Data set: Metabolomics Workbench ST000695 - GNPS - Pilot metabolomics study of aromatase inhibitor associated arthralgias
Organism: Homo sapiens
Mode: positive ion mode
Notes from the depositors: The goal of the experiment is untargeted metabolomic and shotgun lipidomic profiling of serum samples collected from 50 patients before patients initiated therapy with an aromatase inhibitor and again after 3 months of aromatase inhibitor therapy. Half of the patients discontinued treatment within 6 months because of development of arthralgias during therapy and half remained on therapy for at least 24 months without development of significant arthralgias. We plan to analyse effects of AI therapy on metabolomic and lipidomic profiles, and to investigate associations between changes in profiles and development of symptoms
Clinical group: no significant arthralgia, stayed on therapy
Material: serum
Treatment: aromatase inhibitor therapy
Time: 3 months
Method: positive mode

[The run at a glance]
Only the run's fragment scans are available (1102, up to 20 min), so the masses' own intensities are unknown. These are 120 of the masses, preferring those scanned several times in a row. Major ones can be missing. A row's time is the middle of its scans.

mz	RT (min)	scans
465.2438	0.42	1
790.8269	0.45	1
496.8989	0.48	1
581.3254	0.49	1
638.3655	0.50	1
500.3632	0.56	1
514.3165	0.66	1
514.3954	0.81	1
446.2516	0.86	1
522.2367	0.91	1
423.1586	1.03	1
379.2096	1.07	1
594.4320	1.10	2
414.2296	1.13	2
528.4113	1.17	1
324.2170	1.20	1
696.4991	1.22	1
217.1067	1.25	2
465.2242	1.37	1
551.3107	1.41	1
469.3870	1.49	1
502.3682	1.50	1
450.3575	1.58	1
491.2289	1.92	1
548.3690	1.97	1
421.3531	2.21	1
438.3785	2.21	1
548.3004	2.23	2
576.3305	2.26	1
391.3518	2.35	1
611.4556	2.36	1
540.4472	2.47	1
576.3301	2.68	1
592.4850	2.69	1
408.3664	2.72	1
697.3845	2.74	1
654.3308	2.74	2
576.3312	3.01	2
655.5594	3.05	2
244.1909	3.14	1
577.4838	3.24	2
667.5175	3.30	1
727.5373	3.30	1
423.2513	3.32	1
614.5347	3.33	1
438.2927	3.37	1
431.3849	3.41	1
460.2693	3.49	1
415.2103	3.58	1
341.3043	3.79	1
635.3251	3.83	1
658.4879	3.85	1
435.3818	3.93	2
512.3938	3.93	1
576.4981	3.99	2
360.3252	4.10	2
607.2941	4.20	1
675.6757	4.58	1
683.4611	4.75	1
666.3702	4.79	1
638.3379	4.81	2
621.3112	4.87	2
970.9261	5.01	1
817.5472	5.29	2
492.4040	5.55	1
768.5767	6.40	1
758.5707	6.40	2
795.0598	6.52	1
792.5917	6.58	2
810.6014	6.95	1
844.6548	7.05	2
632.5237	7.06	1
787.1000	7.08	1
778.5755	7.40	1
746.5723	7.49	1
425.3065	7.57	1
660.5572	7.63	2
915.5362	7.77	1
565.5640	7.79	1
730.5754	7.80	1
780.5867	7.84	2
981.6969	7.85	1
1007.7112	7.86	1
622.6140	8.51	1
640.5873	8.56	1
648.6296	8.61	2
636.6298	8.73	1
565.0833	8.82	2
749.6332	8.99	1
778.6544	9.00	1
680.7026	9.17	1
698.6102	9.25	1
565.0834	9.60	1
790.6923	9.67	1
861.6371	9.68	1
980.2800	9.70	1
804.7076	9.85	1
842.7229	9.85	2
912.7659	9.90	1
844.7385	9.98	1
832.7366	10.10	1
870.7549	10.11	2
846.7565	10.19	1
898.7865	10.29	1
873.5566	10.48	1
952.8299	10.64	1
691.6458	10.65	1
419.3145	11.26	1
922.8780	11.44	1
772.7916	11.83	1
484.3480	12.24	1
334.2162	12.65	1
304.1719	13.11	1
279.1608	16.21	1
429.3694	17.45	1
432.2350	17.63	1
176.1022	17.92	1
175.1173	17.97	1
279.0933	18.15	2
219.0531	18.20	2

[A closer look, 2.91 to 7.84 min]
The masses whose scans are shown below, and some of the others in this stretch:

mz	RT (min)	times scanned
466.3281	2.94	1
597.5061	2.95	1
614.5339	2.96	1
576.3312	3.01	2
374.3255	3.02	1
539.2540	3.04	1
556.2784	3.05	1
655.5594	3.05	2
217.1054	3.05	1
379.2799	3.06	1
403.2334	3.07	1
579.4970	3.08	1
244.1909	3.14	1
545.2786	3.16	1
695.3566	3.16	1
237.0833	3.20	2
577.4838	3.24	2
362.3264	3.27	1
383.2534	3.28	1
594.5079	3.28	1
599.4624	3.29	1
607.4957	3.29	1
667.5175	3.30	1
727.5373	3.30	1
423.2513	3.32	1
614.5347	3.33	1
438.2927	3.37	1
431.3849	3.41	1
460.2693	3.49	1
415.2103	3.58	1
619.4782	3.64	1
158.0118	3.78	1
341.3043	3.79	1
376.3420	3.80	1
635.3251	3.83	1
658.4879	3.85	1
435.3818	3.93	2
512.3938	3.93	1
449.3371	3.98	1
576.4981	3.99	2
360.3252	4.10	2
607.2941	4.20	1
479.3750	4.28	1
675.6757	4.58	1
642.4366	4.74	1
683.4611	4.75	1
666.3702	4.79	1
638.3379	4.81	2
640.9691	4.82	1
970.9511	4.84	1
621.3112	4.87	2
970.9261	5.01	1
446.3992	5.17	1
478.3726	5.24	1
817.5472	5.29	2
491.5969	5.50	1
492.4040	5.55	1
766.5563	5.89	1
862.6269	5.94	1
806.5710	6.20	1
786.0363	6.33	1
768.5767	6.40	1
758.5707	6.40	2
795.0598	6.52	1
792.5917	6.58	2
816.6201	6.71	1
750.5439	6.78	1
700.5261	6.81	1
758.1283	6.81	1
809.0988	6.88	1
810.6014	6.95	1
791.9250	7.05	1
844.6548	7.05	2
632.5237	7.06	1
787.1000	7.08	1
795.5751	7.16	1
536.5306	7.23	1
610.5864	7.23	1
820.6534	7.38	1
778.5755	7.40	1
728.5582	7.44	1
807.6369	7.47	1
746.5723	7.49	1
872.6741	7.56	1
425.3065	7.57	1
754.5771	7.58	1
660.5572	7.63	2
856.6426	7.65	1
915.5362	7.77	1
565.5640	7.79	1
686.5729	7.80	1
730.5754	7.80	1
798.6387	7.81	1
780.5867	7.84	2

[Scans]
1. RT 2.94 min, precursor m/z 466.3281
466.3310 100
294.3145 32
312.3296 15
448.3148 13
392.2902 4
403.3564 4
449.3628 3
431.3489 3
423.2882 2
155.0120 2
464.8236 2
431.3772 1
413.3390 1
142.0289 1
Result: Tentative composition C23H49NO6P+. A better scan would help confirm this.

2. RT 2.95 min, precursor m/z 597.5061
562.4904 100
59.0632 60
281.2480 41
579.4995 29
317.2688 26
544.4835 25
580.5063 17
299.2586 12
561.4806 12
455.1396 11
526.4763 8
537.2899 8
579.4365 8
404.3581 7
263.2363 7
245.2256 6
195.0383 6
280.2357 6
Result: Tentative composition C36H69O6+.

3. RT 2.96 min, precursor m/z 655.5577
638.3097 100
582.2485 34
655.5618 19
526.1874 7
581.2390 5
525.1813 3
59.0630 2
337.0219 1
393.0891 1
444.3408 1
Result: Tentative composition C38H75N2O6+. This ion alone may not settle the call. Much of the strong signal is not assigned to this ion.

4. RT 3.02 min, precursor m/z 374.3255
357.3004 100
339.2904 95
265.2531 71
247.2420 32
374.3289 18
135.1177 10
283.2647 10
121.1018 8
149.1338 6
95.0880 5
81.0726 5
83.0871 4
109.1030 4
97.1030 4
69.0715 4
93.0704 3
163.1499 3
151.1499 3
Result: Lipid MG 18:1 (C21H40O4, [M+NH4]+); chains and positions are not fixed. (p = 0.91).
Peak formulas, by exact mass:
m/z 121.1018 C9H13+
m/z 135.1177 C10H15+
m/z 149.1338 C11H17+
m/z 247.2420 C18H31+
m/z 265.2531 C18H33O+
m/z 283.2647 C18H35O2+ (loss of C3H9NO2)
m/z 339.2904 C21H39O3+ (loss of H2O + NH3)
m/z 357.3004 C21H41O4+ (loss of NH3)
m/z 374.3289 precursor

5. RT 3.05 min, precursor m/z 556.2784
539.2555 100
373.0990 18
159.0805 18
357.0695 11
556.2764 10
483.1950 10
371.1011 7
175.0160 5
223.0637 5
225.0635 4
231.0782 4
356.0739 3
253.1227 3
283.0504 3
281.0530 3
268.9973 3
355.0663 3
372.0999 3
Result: Mass differences fit NH3 to 539.2555. Formula: undetermined. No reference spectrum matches.

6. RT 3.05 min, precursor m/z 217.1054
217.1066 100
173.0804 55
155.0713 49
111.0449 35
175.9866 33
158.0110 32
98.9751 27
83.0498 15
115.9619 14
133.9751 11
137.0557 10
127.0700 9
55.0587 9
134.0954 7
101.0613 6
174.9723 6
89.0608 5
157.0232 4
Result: Likely Lactone G (AA-DEG), O=C1CCCCC(=O)OCCOCCO1 or a close isomer (C10H16O5, [M+H]+).

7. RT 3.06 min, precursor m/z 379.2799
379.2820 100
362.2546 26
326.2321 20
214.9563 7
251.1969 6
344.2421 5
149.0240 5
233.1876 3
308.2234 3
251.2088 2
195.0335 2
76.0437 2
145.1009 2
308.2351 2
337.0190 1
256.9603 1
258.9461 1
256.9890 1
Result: Appears at about the same time as scan 4, and together they fit one molecule, C21H40O4, as [M+NH4]+ there and [M+Na]+ here. Going by this scan only: C18H39N2O6+; most likely C18H35NO6 as [M+NH4]+. No structure assigned. (p = 0.89).
Peak formulas, by exact mass:
m/z 145.1009 C11H13+
m/z 149.0240 C8H5O3+
m/z 233.1876 C11H25N2O3+ (loss of C7H14O3)
m/z 251.1969 C11H27N2O4+ (loss of C7H12O2)
m/z 308.2234 C18H30NO3+
m/z 326.2321 C18H32NO4+ (loss of 2 H2O + NH3)
m/z 344.2421 C18H34NO5+ (loss of H2O + NH3)
m/z 362.2546 C18H36NO6+ (loss of NH3)
m/z 379.2820 precursor
Chance of each structure for C18H35NO6 [M+NH4]+:
O=C(O)CNC(=O)CCCCCCCC(O)C(O)CCCCCCO (in silico) (0.17)
something else (0.83)

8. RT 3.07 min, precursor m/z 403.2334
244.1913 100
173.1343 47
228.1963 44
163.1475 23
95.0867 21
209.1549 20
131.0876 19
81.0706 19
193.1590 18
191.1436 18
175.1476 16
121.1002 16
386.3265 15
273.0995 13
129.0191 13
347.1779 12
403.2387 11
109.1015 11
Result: Small ions: 109.1015 C8H13+, 95.0867 C7H11+, 81.0706 C6H9+. Formula: undetermined. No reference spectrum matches.

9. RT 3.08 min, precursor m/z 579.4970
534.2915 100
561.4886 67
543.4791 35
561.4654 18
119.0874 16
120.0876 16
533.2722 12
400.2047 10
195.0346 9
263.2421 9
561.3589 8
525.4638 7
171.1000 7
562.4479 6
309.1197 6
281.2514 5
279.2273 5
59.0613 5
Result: Tentative composition C36H67O5+.

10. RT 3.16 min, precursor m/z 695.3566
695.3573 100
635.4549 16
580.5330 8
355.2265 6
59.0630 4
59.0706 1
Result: Tentative composition C35H57N2O8P2+. This ion alone may not settle the call.

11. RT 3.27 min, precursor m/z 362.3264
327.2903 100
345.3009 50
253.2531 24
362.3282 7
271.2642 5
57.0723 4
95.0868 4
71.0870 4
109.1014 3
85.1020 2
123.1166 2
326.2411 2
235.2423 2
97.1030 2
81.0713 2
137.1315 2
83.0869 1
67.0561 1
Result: Likely the lipid MG 17:0 (C20H40O4, [M+NH4]+). (p = 0.83).
Peak formulas, by exact mass:
m/z 253.2531 C17H33O+
m/z 271.2642 C17H35O2+ (loss of C3H9NO2)
m/z 327.2903 C20H39O3+ (loss of H2O + NH3)
m/z 345.3009 C20H41O4+ (loss of NH3)
m/z 362.3282 precursor

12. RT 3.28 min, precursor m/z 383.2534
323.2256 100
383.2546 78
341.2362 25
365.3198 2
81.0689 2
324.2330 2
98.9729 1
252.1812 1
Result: Comes out with scan 11, and together they fit one molecule, C20H40O4, as [M+NH4]+ there and [M+K]+ here. So this ion is probably C20H40KO4+.

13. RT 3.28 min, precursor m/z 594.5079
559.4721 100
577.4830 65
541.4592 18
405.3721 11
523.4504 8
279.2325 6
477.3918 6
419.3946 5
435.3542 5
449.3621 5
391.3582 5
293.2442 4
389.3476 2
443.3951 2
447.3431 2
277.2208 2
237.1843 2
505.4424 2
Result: C36H68NO5+; most likely C36H64O5 as [M+NH4]+. No structure assigned. (p = 0.86).
Peak formulas, by exact mass:
m/z 279.2325 C18H31O2+
m/z 391.3582 C26H47O2+
m/z 405.3721 C27H49O2+ (loss of C9H19NO3)
m/z 449.3621 C28H49O4+ (loss of C8H19NO)
m/z 477.3918 C30H53O4+ (loss of C6H15NO)
m/z 523.4504 C36H59O2+
m/z 541.4592 C36H61O3+ (loss of 2 H2O + NH3)
m/z 559.4721 C36H63O4+ (loss of H2O + NH3)
m/z 577.4830 C36H65O5+ (loss of NH3)

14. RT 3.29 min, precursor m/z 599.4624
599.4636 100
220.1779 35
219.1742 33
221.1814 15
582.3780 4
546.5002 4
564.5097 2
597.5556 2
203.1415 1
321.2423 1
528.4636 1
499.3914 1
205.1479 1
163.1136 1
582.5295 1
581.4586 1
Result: Appears at about the same time as scan 13, and together they fit one molecule, C36H64O5, as [M+NH4]+ there and [M+Na]+ here. So this ion is probably C36H64NaO5+.

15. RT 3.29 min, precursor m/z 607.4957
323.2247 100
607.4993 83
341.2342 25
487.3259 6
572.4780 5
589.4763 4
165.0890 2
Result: Tentative formulas, best first: C37H67O6+ 0.15. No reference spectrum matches.

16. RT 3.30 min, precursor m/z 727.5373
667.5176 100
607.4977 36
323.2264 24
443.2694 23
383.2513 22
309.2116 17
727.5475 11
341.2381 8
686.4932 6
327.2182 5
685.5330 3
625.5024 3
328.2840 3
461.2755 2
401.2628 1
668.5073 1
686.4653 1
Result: Mass differences fit C2H4O2 to 667.5176. Tentative formulas, best first: C40H76N2O7P+ 0.22. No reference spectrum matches.

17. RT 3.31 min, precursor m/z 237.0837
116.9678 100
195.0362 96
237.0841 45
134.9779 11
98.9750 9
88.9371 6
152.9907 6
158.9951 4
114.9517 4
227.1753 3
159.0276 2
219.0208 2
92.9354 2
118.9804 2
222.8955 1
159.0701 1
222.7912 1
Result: Reads as inorganic or metal-containing ion. (p = 0.93)

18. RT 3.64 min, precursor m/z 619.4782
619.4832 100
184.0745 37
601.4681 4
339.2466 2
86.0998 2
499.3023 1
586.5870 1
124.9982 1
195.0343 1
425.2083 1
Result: SM 28:1;O2, C33H67N2O6P, [M+H]+; sphingomyelin by its class-specific fragments. Sum composition; the individual chains are not resolved.
Peak formulas, by exact mass:
m/z 184.0745 C5H15NO4P+
m/z 601.4681 C33H66N2O5P+ (loss of H2O)
m/z 619.4832 precursor

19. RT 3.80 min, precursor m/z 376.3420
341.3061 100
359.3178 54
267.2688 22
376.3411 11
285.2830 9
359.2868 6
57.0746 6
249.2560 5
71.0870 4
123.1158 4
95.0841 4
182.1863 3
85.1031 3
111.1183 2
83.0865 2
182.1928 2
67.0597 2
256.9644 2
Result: Ion formula C21H46NO4+; adduct and structure open. This ion alone may not settle the call. (p = 0.95).
Peak formulas, by exact mass:
m/z 267.2688 C18H35O+
m/z 341.3061 C21H41O3+ (loss of H2O + NH3)
m/z 359.3178 C21H43O4+ (loss of NH3)
m/z 376.3411 precursor

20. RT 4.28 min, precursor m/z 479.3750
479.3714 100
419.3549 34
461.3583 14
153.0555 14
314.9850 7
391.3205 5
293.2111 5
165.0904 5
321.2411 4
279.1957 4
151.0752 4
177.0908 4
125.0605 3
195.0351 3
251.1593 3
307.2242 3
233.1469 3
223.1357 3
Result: C29H51O5+; most likely C29H50O5 as [M+H]+. No structure assigned. (p = 0.95).
Peak formulas, by exact mass:
m/z 125.0605 C7H9O2+
m/z 151.0752 C9H11O2+
m/z 153.0555 C8H9O3+
m/z 165.0904 C10H13O2+
m/z 177.0908 C11H13O2+
m/z 279.1957 C17H27O3+
m/z 293.2111 C18H29O3+ (loss of C11H22O2)
m/z 321.2411 C20H33O3+ (loss of C9H18O2)
m/z 391.3205 C25H43O3+ (loss of C4H8O2)
m/z 419.3549 C27H47O3+ (loss of C2H4O2)
m/z 479.3714 precursor

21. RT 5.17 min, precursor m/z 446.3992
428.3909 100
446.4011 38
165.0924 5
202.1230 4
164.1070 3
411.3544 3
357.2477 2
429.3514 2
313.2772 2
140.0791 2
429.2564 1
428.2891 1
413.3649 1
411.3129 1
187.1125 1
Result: Tentative composition C29H52NO2+. (p = 0.73).
Peak formulas, by exact mass:
m/z 165.0924 C10H13O2+
m/z 428.3909 C29H50NO+ (loss of H2O)
m/z 446.4011 precursor
Chance of each structure for C29H51NO2 [M+H]+:
Cc1c(C)c2c(c(C)c1NO)CCC(C)(CCCC(C)CCCC(C)CCCC(C)C)O2 (0.10)
Cc1c(N)c(C)c2c(c1CO)OC(C)(CCCC(C)CCCC(C)CCCC(C)C)CC2 (in silico) (0.04)
something else (0.86)

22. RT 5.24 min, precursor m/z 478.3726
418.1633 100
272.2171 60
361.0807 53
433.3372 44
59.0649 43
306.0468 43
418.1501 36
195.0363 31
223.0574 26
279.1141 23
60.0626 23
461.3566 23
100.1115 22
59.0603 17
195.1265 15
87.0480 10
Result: Small ions: 100.1115 C6H14N+, 59.0603 C2H7N2+. Formula: undetermined. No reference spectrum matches.

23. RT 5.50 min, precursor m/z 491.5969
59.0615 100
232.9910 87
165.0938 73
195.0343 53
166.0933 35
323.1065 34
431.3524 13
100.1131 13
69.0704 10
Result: Small ions: 100.1131 C6H14N+, 69.0704 C5H9+, 59.0615 C2H7N2+. Formula: undetermined. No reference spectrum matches.

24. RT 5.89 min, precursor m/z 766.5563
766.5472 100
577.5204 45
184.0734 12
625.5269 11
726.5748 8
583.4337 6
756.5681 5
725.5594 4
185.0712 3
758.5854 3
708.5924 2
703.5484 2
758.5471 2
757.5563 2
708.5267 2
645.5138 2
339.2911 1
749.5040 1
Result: The ion is best explained as C40H81NO10P+.
Peak formulas, by exact mass:
m/z 184.0734 C5H15NO4P+
m/z 577.5204 C37H69O4+
m/z 583.4337 C30H64O8P+ (loss of C10H17NO2)

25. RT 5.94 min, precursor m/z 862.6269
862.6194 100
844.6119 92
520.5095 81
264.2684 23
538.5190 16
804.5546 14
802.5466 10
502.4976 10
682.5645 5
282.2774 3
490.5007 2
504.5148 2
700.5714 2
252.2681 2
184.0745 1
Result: Formula only (level 4): C46H87NO13, [M+H]+.
Peak formulas, by exact mass:
m/z 264.2684 C18H34N+
m/z 502.4976 C34H64NO+
m/z 520.5095 C34H66NO2+
m/z 538.5190 C34H68NO3+
m/z 682.5645 C40H76NO7+ (loss of C6H12O6)
m/z 802.5466 C43H78O13+•
m/z 804.5546 C42H78NO13+ (loss of C4H10)
m/z 844.6119 C46H86NO12+ (loss of H2O)
m/z 862.6194 precursor

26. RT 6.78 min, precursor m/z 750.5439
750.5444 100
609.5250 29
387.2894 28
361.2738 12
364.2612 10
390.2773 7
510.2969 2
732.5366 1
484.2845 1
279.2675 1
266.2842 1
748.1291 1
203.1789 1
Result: C43H77NO7P+; most likely C43H76NO7P as [M+H]+. No structure assigned. (p = 0.99). Class: Glycerophospholipids.
Peak formulas, by exact mass:
m/z 361.2738 C23H37O3+
m/z 364.2612 C18H39NO4P+
m/z 387.2894 C25H39O3+
m/z 510.2969 C27H45NO6P+
m/z 609.5250 C41H69O3+ (loss of C2H8NO4P)
m/z 732.5366 C43H75NO6P+ (loss of H2O)
m/z 750.5444 precursor

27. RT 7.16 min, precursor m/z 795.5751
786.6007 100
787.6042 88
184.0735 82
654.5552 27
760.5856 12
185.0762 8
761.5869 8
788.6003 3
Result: Tentative composition C45H81NO8P+. What was isolated is the M+1 isotope of that ion.

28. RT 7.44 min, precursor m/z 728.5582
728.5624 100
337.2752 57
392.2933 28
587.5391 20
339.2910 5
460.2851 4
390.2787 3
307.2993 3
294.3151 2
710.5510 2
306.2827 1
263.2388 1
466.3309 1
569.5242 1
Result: Tentatively the lipid PE O-36:3 (C41H78NO7P, [M+H]+). (p = 0.52).
Peak formulas, by exact mass:
m/z 307.2993 C21H39O+
m/z 337.2752 C21H37O3+
m/z 339.2910 C21H39O3+
m/z 460.2851 C23H43NO6P+
m/z 587.5391 C39H71O3+ (loss of C2H8NO4P)
m/z 728.5624 precursor

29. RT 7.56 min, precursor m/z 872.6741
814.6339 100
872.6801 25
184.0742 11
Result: Tentative composition C49H95NO9P+. This ion alone may not settle the call. (p = 0.50).
Peak formulas, by exact mass:
m/z 184.0742 C5H15NO4P+
m/z 814.6339 C46H89NO8P+ (loss of C3H6O)
m/z 872.6801 precursor

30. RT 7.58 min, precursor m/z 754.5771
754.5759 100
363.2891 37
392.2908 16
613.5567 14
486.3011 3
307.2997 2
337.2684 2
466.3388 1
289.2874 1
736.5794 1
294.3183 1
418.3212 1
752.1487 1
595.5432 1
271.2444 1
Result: Tentatively the lipid PE O-38:4 (C43H80NO7P, [M+H]+). (p = 0.60).
Peak formulas, by exact mass:
m/z 307.2997 C21H39O+
m/z 363.2891 C23H39O3+
m/z 392.2908 C20H43NO4P+
m/z 486.3011 C25H45NO6P+
m/z 613.5567 C41H73O3+ (loss of C2H8NO4P)
m/z 754.5759 precursor

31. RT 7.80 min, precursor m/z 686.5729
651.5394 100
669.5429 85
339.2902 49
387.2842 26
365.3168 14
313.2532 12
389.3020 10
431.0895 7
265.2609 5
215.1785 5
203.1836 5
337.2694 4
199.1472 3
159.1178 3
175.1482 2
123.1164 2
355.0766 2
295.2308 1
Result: C43H76NO5+; most likely C43H72O5 as [M+NH4]+. No structure assigned. (p = 0.98). Class: Glycerolipids.
Peak formulas, by exact mass:
m/z 215.1785 C16H23+
m/z 313.2532 C22H33O+
m/z 339.2902 C21H39O3+
m/z 651.5394 C43H71O4+ (loss of H2O + NH3)
m/z 669.5429 C43H73O5+ (loss of NH3)

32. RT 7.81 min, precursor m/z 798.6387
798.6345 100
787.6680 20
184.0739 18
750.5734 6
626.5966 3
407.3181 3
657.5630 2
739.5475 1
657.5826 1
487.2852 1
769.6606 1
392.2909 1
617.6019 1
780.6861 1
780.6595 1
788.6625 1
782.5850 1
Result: Lipid: PC O-38:3 (C46H88NO7P, [M+H]+). Sum composition; the individual chains are not resolved.
Peak formulas, by exact mass:
m/z 184.0739 C5H15NO4P+
m/z 392.2909 C20H43NO4P+
m/z 407.3181 C25H43O4+
m/z 487.2852 C25H44O7P+
m/z 657.5826 C43H77O4+
m/z 798.6345 precursor

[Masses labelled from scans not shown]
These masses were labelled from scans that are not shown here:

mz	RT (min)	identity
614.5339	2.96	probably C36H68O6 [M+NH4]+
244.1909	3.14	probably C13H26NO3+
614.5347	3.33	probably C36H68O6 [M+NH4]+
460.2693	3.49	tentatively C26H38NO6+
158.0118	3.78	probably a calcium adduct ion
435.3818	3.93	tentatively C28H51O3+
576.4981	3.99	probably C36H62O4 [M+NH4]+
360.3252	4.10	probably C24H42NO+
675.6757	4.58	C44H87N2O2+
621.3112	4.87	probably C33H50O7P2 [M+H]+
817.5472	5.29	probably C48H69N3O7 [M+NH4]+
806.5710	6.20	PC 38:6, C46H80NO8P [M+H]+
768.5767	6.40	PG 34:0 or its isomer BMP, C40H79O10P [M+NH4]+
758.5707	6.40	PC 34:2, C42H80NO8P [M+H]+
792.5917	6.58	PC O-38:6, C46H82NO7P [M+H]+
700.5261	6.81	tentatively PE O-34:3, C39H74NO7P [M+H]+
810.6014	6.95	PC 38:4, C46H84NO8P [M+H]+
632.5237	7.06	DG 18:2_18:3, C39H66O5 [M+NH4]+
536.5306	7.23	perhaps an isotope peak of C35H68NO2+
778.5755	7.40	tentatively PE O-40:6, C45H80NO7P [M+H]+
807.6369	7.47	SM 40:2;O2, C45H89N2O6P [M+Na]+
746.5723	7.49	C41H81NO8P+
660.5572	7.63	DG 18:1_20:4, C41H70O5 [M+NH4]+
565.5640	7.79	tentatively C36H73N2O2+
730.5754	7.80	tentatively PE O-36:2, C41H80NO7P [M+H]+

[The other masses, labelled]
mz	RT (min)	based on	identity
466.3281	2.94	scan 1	tentatively C23H49NO6P+
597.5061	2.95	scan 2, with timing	probably [M+H]+ of the molecule that gives 614.5339 (C36H68O6)
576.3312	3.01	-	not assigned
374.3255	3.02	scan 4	MG 18:1, C21H40O4 [M+NH4]+
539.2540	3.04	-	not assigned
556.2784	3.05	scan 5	not assigned
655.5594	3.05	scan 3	tentatively C38H75N2O6+ (the spectrum may be mixed)
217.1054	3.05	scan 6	likely Lactone G (AA-DEG) or an isomer, C10H16O5 [M+H]+, usually a lab contaminant
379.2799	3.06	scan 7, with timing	probably C18H35NO6 [M+NH4]+, though it may just be [M+Na]+ of the molecule that gives 374.3255 (MG 18:1)
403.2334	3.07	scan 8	not assigned
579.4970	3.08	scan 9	tentatively C36H67O5+
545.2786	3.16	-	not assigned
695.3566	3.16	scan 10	tentatively C35H57N2O8P2+
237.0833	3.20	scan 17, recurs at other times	probably an inorganic or metal-containing ion (perhaps background, or a peak's tail)
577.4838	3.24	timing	probably [M+H]+ of the molecule that gives 594.5079 (C36H64O5)
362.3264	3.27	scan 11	likely MG 17:0, C20H40O4 [M+NH4]+
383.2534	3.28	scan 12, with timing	probably [M+K]+ of the molecule that gives 362.3264 (likely MG 17:0)
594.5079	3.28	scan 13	probably C36H64O5 [M+NH4]+
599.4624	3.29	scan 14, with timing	probably [M+Na]+ of the molecule that gives 594.5079 (C36H64O5)
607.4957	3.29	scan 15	not assigned
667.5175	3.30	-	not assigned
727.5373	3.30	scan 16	not assigned
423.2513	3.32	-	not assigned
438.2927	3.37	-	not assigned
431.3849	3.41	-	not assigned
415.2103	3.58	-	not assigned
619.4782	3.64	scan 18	SM 28:1;O2, C33H67N2O6P [M+H]+
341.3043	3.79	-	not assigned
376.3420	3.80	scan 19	probably C21H46NO4+
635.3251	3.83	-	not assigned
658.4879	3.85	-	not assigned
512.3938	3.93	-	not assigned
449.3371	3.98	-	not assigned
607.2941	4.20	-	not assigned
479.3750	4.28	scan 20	probably C29H50O5 [M+H]+
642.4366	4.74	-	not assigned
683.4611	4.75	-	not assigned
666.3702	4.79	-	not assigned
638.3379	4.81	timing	probably [M+NH4]+ of the molecule that gives 621.3112 (C33H50O7P2)
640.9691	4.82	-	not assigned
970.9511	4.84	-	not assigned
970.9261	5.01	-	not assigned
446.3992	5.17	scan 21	tentatively C29H52NO2+
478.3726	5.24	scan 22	not assigned
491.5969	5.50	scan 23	not assigned
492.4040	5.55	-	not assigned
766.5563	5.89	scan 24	C40H81NO10P+
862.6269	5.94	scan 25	probably C46H87NO13 [M+H]+
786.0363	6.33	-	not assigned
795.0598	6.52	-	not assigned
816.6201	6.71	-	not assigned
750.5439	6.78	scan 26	probably C43H76NO7P [M+H]+
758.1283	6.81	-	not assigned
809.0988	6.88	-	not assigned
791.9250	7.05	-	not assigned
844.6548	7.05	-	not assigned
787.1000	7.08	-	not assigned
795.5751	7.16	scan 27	perhaps an isotope peak of C45H81NO8P+
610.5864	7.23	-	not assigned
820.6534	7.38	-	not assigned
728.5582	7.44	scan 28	tentatively PE O-36:3, C41H78NO7P [M+H]+
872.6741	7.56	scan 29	tentatively C49H95NO9P+
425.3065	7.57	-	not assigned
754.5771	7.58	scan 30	tentatively PE O-38:4, C43H80NO7P [M+H]+
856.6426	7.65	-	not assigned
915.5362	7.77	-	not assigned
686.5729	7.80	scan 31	probably C43H72O5 [M+NH4]+
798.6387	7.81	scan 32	PC O-38:3, C46H88NO7P [M+H]+
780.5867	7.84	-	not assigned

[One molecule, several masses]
- At 2.96 min, 2 masses probably come from one molecule, C36H68O6: 614.5339 [M+NH4]+ and 597.5061 [M+H]+.
- At 3.27 min, 2 masses probably come from one molecule, likely MG 17:0 (C20H40O4): 362.3264 [M+NH4]+ and 383.2534 [M+K]+.
- At 3.28 min, 3 masses probably come from one molecule, C36H64O5: 594.5079 [M+NH4]+, 577.4838 [M+H]+ and 599.4624 [M+Na]+.
- At 4.87 min, 2 masses probably come from one molecule, C33H50O7P2: 621.3112 [M+H]+ and 638.3379 [M+NH4]+.